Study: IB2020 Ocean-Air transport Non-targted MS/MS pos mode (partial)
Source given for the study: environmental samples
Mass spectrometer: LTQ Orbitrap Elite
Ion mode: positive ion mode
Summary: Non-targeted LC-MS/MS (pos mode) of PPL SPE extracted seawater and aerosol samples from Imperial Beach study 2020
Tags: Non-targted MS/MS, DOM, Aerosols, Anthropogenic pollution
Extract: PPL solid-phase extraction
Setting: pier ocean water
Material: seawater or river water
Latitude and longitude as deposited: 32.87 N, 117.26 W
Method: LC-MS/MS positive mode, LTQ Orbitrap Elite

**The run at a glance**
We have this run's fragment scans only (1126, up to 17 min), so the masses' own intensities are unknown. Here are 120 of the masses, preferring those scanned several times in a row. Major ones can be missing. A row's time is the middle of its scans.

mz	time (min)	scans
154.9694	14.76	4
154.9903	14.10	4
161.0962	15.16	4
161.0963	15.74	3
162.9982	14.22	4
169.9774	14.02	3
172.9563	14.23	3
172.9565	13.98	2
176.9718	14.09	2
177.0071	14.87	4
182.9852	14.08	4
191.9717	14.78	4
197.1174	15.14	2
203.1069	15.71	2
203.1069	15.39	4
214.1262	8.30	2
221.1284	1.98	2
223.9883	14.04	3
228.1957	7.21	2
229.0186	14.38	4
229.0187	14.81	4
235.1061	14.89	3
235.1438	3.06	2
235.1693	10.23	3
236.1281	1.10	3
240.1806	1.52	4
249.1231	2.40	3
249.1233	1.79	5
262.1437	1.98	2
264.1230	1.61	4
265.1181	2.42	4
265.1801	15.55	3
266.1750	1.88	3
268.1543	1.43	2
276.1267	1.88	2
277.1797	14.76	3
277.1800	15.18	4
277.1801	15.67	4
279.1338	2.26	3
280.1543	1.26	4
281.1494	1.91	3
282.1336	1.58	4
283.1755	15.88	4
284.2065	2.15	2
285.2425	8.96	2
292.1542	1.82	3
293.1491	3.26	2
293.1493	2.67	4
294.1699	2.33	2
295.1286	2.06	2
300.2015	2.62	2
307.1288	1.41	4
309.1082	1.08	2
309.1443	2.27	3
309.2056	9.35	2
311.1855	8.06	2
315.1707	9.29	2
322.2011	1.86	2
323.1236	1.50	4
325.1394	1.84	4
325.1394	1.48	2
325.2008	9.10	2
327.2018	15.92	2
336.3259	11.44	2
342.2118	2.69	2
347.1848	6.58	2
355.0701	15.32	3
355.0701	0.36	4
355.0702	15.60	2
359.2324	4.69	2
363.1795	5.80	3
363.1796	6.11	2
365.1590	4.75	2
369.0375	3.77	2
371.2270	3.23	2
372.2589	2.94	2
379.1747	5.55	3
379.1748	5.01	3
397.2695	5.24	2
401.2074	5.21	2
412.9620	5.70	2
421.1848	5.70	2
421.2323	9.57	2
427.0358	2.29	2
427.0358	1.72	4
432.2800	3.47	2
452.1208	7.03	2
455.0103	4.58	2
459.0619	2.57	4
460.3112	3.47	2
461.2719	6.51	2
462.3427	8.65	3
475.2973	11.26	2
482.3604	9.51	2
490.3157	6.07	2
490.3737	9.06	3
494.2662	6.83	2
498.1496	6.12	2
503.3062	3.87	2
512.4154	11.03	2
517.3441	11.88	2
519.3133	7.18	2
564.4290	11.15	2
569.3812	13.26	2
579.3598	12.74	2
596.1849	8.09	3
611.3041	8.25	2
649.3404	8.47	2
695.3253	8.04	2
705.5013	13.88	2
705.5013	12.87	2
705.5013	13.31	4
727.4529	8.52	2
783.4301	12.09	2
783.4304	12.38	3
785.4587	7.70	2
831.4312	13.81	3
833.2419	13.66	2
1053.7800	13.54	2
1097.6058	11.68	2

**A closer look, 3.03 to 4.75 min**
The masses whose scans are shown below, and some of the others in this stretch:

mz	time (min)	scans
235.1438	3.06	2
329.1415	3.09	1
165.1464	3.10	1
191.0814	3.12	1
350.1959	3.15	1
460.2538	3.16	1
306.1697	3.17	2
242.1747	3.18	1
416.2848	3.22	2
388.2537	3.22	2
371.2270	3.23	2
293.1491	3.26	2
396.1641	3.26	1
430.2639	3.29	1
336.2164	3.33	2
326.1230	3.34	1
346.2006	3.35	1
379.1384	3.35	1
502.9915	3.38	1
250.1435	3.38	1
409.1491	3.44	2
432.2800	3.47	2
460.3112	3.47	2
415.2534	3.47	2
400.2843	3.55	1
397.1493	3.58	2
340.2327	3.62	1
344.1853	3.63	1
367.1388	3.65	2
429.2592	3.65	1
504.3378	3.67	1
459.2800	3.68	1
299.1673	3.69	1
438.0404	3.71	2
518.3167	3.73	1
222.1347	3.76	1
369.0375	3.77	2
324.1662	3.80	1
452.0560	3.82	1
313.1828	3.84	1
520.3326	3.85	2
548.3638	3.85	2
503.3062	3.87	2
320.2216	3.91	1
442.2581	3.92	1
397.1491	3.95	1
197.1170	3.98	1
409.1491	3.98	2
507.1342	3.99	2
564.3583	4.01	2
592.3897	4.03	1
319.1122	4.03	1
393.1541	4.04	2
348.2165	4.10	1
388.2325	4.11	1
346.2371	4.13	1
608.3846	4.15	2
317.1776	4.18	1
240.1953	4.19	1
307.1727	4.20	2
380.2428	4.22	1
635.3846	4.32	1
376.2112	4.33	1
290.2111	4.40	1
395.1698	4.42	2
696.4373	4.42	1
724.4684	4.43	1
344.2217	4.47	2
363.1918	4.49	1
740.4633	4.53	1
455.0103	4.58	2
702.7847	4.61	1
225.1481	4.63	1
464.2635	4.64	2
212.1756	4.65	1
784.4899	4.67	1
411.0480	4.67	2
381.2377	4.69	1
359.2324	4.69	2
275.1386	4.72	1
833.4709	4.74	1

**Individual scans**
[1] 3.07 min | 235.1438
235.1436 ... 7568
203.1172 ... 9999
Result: Likely formula C13H18N2O2 ([M+H]+, ion C13H19N2O2+). Estimated probability 0.73.
Annotated peaks: 203.1172 C12H15N2O+; 235.1436 C13H19N2O2+ (precursor)

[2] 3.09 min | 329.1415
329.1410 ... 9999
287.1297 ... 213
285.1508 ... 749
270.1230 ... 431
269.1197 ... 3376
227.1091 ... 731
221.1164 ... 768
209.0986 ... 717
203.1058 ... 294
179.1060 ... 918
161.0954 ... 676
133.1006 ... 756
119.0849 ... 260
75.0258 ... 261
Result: Level 4: C16H25O5S+.
Annotated peaks: 75.0258 C3H7S+; 119.0849 C9H11+; 133.1006 C10H13+; 161.0954 C11H13O+; 179.1060 C11H15O2+; 203.1058 C13H15O2+; 209.0986 C12H17OS+; 221.1164 C13H17O3+; 227.1091 C12H19O2S+; 269.1197 C14H21O3S+; 285.1508 C15H25O3S+; 287.1297 C14H23O4S+; 329.1410 C16H25O5S+ (precursor)

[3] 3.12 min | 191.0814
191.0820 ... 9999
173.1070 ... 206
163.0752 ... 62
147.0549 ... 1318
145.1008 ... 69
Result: Ion formula C10H11N2O2+; adduct and structure open. Estimated probability 0.99.
Annotated peaks: 147.0549 C8H7N2O+; 191.0820 C10H11N2O2+ (precursor)
Ranked candidates for C10H10N2O2 [M+H]+: 3-(2-Hydroxyethyl)quinazolin-4(3H)-one, O=c1c2ccccc2ncn1CCO (0.22); not listed (0.78)

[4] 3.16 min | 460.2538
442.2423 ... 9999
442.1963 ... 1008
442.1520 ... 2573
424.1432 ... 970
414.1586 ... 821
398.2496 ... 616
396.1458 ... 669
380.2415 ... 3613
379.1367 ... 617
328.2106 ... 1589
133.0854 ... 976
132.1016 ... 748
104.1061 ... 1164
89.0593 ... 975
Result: Formula C22H37NO9 ([M+H]+), rings plus double bonds: 5. No structure assigned.
Annotated peaks: 89.0593 C4H9O2+; 104.1061 C5H14NO+; 132.1016 C6H14NO2+; 133.0854 C6H13O3+; 328.2106 C17H30NO5+; 380.2415 C21H34NO5+; 442.2423 C22H36NO8+

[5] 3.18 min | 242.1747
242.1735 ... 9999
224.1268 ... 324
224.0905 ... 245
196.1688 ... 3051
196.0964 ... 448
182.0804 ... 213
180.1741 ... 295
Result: Likely formula C13H23NO3 ([M+H]+, ion C13H24NO3+). Estimated probability 0.91.
Annotated peaks: 180.1741 C12H22N+; 196.1688 C12H22NO+; 242.1735 C13H24NO3+ (precursor)

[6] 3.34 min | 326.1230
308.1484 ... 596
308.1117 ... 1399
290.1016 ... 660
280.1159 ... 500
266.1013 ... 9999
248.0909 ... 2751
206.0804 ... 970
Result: Likely formula C15H19NO7 ([M+H]+, ion C15H20NO7+). Estimated probability 0.78.
Annotated peaks: 206.0804 C11H12NO3+; 248.0909 C13H14NO4+; 266.1013 C13H16NO5+; 280.1159 C14H18NO5+; 290.1016 C15H16NO5+; 308.1117 C15H18NO6+

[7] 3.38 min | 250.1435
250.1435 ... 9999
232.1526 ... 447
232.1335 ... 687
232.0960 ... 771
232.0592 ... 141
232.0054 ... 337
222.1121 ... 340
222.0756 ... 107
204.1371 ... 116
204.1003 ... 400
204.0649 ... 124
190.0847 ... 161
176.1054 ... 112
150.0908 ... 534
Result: Best ion formula, uncertain: C14H20NO3+. This spectrum alone may not be enough to confirm it.

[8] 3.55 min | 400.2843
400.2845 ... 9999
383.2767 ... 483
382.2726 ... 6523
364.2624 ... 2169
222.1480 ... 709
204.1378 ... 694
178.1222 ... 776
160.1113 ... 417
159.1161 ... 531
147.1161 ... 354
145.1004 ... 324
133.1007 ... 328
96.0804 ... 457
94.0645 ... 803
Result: Likely formula C25H37NO3 ([M+H]+, ion C25H38NO3+). Estimated probability 0.82.
Annotated peaks: 94.0645 C6H8N+; 96.0804 C6H10N+; 133.1007 C10H13+; 145.1004 C11H13+; 147.1161 C11H15+; 159.1161 C12H15+; 160.1113 C11H14N+; 178.1222 C11H16NO+; 204.1378 C13H18NO+; 222.1480 C13H20NO2+; 364.2624 C25H34NO+; 382.2726 C25H36NO2+; 400.2845 C25H38NO3+ (precursor)

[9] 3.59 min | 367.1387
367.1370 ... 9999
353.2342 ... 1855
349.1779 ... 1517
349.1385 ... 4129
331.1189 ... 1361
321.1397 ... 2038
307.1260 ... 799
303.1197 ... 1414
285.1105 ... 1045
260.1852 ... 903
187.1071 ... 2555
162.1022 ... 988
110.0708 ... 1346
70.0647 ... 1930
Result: By mass alone: 162.1022 C9H12N3+, 110.0708 C5H8N3+, 70.0647 C4H8N+.

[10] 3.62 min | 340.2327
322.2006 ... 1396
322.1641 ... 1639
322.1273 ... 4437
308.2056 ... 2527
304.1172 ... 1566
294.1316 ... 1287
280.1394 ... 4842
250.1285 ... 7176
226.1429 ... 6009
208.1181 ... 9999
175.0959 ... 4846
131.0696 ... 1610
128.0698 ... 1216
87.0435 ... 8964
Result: Best ion formula, uncertain: C15H34NO7+. A better scan would help confirm this.

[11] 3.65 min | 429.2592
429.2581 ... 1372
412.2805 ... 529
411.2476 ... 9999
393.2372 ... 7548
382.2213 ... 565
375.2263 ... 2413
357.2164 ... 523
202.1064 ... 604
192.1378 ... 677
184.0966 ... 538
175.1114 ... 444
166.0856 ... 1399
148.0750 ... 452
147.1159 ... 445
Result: Likely formula C21H36N2O7 ([M+H]+, ion C21H37N2O7+). Estimated probability 0.94.
Annotated peaks: 147.1159 C11H15+; 148.0750 C9H10NO+; 166.0856 C9H12NO2+; 175.1114 C12H15O+; 184.0966 C9H14NO3+; 192.1378 C12H18NO+; 202.1064 C9H16NO4+; 357.2164 C21H29N2O3+; 375.2263 C21H31N2O4+; 382.2213 C20H32NO6+; 393.2372 C21H33N2O5+; 411.2476 C21H35N2O6+; 429.2581 C21H37N2O7+ (precursor)

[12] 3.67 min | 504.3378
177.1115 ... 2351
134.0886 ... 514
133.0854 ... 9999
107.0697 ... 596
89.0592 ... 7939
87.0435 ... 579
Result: Tentatively CCOCCOCCOCCOCCOCCOCCOCCOCCOCCOCCO (C22H46O11, [M+NH4]+). Estimated probability 0.64.
Annotated peaks: 87.0435 C4H7O2+; 89.0592 C4H9O2+; 107.0697 C4H11O3+; 133.0854 C6H13O3+; 177.1115 C8H17O4+
Ranked candidates for C22H46O11 [M+NH4]+: CCOCCOCCOCCOCCOCCOCCOCCOCCOCCOCCO (0.64); OCCOCCOCCOCCOCCCCOCCOCCOCCOCCOCCO (0.03); not listed (0.33)

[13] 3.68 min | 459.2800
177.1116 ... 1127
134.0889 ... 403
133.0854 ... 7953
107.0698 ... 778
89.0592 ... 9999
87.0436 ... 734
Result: [M+H]+ of C20H42O11, probably decaethylene glycol, OCCOCCOCCOCCOCCOCCOCCOCCOCCOCCO. Estimated probability 0.70.
Annotated peaks: 87.0436 C4H7O2+; 89.0592 C4H9O2+ (piece *CCOCCO); 107.0698 C4H11O3+ (piece *OCCOCCO); 133.0854 C6H13O3+ (piece *CCOCCOCCO); 177.1116 C8H17O4+ (piece *CCOCCOCCOCCO)
Ranked candidates for C20H42O11 [M+H]+: decaethylene glycol, OCCOCCOCCOCCOCCOCCOCCOCCOCCOCCO (0.70); not listed (0.30)

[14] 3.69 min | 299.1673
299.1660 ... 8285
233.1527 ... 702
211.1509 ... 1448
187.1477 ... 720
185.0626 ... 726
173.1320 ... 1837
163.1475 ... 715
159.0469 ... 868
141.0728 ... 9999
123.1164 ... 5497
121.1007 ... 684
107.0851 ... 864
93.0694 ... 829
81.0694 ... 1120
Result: Best ion formula, uncertain: C16H27O3S+. A better scan would help confirm this. Estimated probability 0.73.
Annotated peaks: 81.0694 C6H9+; 93.0694 C7H9+; 107.0851 C8H11+; 121.1007 C9H13+; 123.1164 C9H15+; 141.0728 C8H13S+; 159.0469 C7H11O2S+; 163.1475 C12H19+; 173.1320 C13H17+; 185.0626 C9H13O2S+; 187.1477 C14H19+; 211.1509 C13H23S+; 233.1527 C15H21O2+; 299.1660 C16H27O3S+ (precursor)

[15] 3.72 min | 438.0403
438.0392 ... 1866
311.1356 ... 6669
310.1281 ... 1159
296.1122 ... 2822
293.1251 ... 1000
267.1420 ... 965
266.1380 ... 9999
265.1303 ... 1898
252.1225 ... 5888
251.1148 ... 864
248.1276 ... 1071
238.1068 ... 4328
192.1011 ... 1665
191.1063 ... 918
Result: Unassigned.

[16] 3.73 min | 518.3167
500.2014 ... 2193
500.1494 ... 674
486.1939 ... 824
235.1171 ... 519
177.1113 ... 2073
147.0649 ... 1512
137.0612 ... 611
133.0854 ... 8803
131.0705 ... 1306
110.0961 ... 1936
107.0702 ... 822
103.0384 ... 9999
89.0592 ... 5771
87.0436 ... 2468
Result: Likely formula C22H44O12 ([M+NH4]+, ion C22H48NO12+). Estimated probability 0.90.
Annotated peaks: 87.0436 C4H7O2+; 89.0592 C4H9O2+; 103.0384 C4H7O3+; 107.0702 C4H11O3+; 131.0705 C6H11O3+; 133.0854 C6H13O3+; 147.0649 C6H11O4+; 177.1113 C8H17O4+; 235.1171 C10H19O6+
Ranked candidates for C22H44O12 [M+NH4]+: CCOC(=O)COCCOCCOCCOCCOCCOCCOCCOCCOCCO (in silico) (0.20); COC(=O)CCOCCOCCOCCOCCOCCOCCOCCOCCOCCO (0.03); not listed (0.77)

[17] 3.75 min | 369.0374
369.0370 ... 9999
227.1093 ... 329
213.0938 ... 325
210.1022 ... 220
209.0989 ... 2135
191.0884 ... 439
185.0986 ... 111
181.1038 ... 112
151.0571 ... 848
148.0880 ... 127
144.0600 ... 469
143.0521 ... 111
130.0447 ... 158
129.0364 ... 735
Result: Ranked ion formulas (unconfirmed): C16H18O4PS2+ 0.22.

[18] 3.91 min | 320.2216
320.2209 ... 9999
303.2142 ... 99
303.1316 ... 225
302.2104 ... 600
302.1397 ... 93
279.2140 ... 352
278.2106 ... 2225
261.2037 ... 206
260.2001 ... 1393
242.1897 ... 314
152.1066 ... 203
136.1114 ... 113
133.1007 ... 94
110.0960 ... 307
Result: Ion formula C19H30NO3+; adduct and structure open. Estimated probability 1.00.
Annotated peaks: 110.0960 C7H12N+; 133.1007 C10H13+; 136.1114 C9H14N+; 152.1066 C9H14NO+; 242.1897 C17H24N+; 260.2001 C17H26NO+; 278.2106 C17H28NO2+; 302.2104 C19H28NO2+; 320.2209 C19H30NO3+ (precursor)

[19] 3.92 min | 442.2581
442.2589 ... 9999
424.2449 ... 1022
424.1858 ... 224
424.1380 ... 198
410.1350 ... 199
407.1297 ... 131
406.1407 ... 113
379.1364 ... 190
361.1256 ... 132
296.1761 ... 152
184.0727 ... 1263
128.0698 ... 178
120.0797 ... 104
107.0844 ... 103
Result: Losses from the precursor: H2O to 424.2449. By mass alone: 128.0698 C6H10NO2+.

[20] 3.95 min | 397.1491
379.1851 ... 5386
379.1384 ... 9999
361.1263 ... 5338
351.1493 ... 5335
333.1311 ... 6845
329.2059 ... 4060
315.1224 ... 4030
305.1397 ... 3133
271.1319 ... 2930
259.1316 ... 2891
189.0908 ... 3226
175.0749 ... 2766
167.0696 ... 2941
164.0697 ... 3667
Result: Ion formula C19H25O9+; adduct and structure open. Estimated probability 0.98.
Annotated peaks: 167.0696 C9H11O3+; 175.0749 C11H11O2+; 189.0908 C12H13O2+; 259.1316 C16H19O3+; 271.1319 C17H19O3+; 315.1224 C18H19O5+; 333.1311 C18H21O6+; 361.1263 C19H21O7+; 379.1384 C19H23O8+

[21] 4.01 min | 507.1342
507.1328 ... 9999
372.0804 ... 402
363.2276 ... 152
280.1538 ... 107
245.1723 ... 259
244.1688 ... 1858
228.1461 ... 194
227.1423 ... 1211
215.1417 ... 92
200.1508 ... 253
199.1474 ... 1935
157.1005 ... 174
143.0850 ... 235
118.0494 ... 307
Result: By mass alone: 157.1005 C12H13+, 143.0850 C11H11+, 118.0494 C4H8NO3+.

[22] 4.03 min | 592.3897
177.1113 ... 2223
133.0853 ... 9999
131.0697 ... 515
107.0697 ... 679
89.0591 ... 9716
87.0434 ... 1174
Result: Likely formula C26H54O13 ([M+NH4]+, ion C26H58NO13+). Estimated probability 0.77. Class: Organooxygen compounds.
Annotated peaks: 87.0434 C4H7O2+; 89.0591 C4H9O2+; 107.0697 C4H11O3+; 131.0697 C6H11O3+; 133.0853 C6H13O3+; 177.1113 C8H17O4+
Ranked candidates for C26H54O13 [M+NH4]+: CCOCCOCCOCCOCCOCCOCCOCCOCCOCCOCCOCCOCCO (0.43); OCCOCCOCCOCCOCCOCCCCOCCOCCOCCOCCOCCOCCO (0.05); not listed (0.52)

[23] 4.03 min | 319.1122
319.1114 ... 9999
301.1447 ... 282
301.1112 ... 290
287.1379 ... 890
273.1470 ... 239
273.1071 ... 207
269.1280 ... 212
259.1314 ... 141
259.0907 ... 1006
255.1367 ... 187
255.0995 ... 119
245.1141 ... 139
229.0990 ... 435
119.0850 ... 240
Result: Losses from the precursor: C2H4O2 to 259.0907. By mass alone: 119.0850 C9H11+.

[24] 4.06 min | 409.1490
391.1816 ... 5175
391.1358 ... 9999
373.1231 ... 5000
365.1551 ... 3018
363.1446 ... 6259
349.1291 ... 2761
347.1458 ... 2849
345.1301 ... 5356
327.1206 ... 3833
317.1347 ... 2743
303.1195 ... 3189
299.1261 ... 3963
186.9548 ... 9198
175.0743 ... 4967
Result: Not annotated.

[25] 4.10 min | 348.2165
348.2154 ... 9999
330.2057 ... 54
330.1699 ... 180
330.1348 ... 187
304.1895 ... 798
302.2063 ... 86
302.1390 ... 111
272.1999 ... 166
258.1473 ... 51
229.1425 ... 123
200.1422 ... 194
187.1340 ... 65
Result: Likely formula C20H29NO4 ([M+H]+, ion C20H30NO4+). Estimated probability 0.74.
Annotated peaks: 200.1422 C14H18N+; 229.1425 C12H21O4+; 258.1473 C16H20NO2+; 272.1999 C18H26NO+; 304.1895 C18H26NO3+; 330.2057 C20H28NO3+; 348.2154 C20H30NO4+ (precursor)

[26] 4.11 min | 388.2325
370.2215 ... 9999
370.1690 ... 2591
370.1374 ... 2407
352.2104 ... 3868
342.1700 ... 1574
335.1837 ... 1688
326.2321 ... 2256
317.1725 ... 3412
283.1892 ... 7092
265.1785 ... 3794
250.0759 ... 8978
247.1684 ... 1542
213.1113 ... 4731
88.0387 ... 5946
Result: Losses from the precursor: H2O to 370.2215, 2 H2O to 352.2104. By mass alone: 88.0387 C3H6NO2+.

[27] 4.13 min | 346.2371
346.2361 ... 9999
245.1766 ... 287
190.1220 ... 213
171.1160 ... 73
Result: Ion formula C21H32NO3+; adduct and structure open. A better scan would help confirm this. Estimated probability 0.95.
Annotated peaks: 171.1160 C13H15+; 190.1220 C12H16NO+; 245.1766 C16H23NO+•; 346.2361 C21H32NO3+ (precursor)

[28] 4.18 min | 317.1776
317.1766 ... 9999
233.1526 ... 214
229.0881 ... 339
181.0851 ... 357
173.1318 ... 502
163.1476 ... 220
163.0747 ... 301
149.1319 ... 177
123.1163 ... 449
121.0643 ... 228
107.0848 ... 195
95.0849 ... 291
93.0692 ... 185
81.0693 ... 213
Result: By mass alone: 173.1318 C13H17+, 163.1476 C12H19+, 149.1319 C11H17+, 123.1163 C9H15+, 107.0848 C8H11+, 95.0849 C7H11+, 93.0692 C7H9+, 81.0693 C6H9+. Ranked ion formulas (unconfirmed): C16H29O4S+ 0.37.

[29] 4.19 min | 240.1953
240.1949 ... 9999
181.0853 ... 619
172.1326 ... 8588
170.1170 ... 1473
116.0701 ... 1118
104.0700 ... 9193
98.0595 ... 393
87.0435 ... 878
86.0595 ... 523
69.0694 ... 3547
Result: Likely formula C14H25NO2 ([M+H]+, ion C14H26NO2+). Estimated probability 0.85.
Annotated peaks: 69.0694 C5H9+; 86.0595 C4H8NO+; 87.0435 C4H7O2+; 98.0595 C5H8NO+; 104.0700 C4H10NO2+; 116.0701 C5H10NO2+; 170.1170 C9H16NO2+; 172.1326 C9H18NO2+; 240.1949 C14H26NO2+ (precursor)
Ranked candidates for C14H25NO2 [M+H]+: CC(C)=CCN(CC=C(C)C)CCCC(=O)O (in silico) (0.11); not listed (0.89)

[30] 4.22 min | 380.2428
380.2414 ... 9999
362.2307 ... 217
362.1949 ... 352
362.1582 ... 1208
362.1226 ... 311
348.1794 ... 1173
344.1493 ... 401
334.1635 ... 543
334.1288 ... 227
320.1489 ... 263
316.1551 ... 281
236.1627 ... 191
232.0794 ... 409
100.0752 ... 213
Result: Losses from the precursor: H2O to 362.2307. By mass alone: 100.0752 C5H10NO+.

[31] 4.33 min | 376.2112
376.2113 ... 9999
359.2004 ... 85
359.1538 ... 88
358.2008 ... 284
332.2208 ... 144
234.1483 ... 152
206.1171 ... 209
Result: Likely formula C21H29NO5 ([M+H]+, ion C21H30NO5+). Estimated probability 0.78.
Annotated peaks: 206.1171 C12H16NO2+; 234.1483 C14H20NO2+; 332.2208 C20H30NO3+; 358.2008 C21H28NO4+; 376.2113 C21H30NO5+ (precursor)
Ranked candidates for C21H29NO5 [M+H]+: CCC1C2C(CCCN3C(C4CCC(=O)O4)CCC23)OC12C=C(C)C(=O)O2 (0.46); not listed (0.54)

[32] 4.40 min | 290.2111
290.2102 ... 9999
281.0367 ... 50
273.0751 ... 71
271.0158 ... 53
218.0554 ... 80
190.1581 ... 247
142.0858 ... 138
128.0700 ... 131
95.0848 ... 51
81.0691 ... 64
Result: Likely formula C18H27NO2 ([M+H]+, ion C18H28NO2+). Estimated probability 0.95.
Annotated peaks: 81.0691 C6H9+; 95.0848 C7H11+; 128.0700 C6H10NO2+; 142.0858 C7H12NO2+; 190.1581 C13H20N+; 290.2102 C18H28NO2+ (precursor)

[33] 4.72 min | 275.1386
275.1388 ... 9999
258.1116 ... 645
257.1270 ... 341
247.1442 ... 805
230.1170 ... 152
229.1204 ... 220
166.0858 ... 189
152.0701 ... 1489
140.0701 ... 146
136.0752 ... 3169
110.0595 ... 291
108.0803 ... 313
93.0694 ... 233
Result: Likely formula C15H18N2O3 ([M+H]+, ion C15H19N2O3+). Estimated probability 0.97.
Annotated peaks: 93.0694 C7H9+; 108.0803 C7H10N+; 110.0595 C6H8NO+; 136.0752 C8H10NO+; 140.0701 C7H10NO2+; 152.0701 C8H10NO2+; 166.0858 C9H12NO2+; 230.1170 C14H16NO2+; 257.1270 C15H17N2O2+; 258.1116 C15H16NO3+; 275.1388 C15H19N2O3+ (precursor)

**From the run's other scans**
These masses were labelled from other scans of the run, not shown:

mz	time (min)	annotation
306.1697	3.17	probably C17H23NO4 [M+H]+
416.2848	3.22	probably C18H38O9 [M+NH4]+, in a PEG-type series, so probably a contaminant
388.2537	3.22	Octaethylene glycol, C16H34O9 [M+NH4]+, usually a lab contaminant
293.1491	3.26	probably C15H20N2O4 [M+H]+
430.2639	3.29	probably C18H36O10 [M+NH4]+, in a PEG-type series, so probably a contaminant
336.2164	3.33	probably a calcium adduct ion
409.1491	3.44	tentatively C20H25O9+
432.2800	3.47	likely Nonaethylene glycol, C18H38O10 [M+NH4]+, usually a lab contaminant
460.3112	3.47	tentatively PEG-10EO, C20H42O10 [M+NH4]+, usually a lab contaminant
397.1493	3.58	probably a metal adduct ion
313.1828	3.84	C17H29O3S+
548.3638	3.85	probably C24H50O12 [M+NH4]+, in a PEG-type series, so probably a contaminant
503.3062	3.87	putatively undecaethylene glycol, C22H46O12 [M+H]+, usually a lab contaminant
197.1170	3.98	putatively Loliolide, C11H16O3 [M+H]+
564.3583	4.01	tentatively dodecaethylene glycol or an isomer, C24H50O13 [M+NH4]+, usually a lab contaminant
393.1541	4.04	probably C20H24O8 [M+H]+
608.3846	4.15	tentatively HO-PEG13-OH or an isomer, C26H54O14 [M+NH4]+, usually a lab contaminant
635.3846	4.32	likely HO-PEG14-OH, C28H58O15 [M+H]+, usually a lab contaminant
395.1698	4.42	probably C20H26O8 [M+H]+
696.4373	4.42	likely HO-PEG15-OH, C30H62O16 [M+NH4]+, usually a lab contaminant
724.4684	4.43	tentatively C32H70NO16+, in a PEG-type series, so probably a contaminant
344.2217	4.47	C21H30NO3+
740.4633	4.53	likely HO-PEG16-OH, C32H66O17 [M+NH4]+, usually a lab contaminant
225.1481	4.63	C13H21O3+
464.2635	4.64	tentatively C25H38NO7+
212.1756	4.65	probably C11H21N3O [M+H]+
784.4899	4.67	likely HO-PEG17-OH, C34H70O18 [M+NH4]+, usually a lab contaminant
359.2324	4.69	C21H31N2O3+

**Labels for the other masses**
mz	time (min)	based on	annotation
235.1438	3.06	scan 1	probably C13H18N2O2 [M+H]+
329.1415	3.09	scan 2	C16H25O5S+
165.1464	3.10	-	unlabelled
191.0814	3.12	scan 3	C10H11N2O2+
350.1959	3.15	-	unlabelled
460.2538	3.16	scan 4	probably C22H37NO9 [M+H]+
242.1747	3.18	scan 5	probably C13H23NO3 [M+H]+
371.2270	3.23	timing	probably [M+H]+ of the molecule that gives 388.2537 (Octaethylene glycol), usually a lab contaminant
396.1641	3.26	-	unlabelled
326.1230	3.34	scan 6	probably C15H19NO7 [M+H]+
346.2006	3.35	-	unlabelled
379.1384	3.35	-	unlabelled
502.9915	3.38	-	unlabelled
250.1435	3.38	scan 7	tentatively C14H20NO3+
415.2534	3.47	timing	probably [M+H]+ of the molecule that gives 432.2800 (likely Nonaethylene glycol), usually a lab contaminant
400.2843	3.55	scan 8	probably C25H37NO3 [M+H]+
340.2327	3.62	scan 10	tentatively C15H34NO7+
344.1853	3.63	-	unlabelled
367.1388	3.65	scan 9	unlabelled
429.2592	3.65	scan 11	probably C21H36N2O7 [M+H]+
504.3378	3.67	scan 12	tentatively CCOCCOCCOCCOCCOCCOCCOCCOCCOCCOCCO, C22H46O11 [M+NH4]+, usually a lab contaminant
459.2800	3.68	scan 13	likely decaethylene glycol, C20H42O11 [M+H]+, usually a lab contaminant
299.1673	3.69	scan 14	tentatively C16H27O3S+
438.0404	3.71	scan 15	unlabelled
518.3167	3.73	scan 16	probably C22H44O12 [M+NH4]+, in a PEG-type series, so probably a contaminant
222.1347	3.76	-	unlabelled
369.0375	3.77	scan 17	unlabelled
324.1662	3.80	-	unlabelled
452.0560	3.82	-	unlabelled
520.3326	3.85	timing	probably [M+NH4]+ of the molecule that gives 503.3062 (putatively undecaethylene glycol), usually a lab contaminant
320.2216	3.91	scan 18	C19H30NO3+
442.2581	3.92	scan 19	unlabelled
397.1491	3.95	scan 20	C19H25O9+
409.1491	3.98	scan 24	unlabelled
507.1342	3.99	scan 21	unlabelled
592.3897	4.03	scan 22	probably C26H54O13 [M+NH4]+, in a PEG-type series, so probably a contaminant
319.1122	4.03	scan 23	unlabelled
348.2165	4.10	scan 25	probably C20H29NO4 [M+H]+
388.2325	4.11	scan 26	unlabelled
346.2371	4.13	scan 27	probably C21H32NO3+
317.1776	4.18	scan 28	unlabelled
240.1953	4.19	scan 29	probably C14H25NO2 [M+H]+
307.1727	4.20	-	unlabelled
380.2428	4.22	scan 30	unlabelled
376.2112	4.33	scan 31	probably C21H29NO5 [M+H]+
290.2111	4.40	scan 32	probably C18H27NO2 [M+H]+
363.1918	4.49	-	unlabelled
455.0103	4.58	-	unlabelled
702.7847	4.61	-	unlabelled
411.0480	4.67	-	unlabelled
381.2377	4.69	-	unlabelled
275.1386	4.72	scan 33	probably C15H18N2O3 [M+H]+
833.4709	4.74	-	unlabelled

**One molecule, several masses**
- At 3.22 min, 2 masses probably come from one molecule, Octaethylene glycol (C16H34O9), usually a lab contaminant: 388.2537 [M+NH4]+ and 371.2270 [M+H]+.
- At 3.47 min, 2 masses probably come from one molecule, likely Nonaethylene glycol (C18H38O10), usually a lab contaminant: 432.2800 [M+NH4]+ and 415.2534 [M+H]+.
- At 3.87 min, 2 masses probably come from one molecule, putatively undecaethylene glycol (C22H46O12), usually a lab contaminant: 503.3062 [M+H]+ and 520.3326 [M+NH4]+.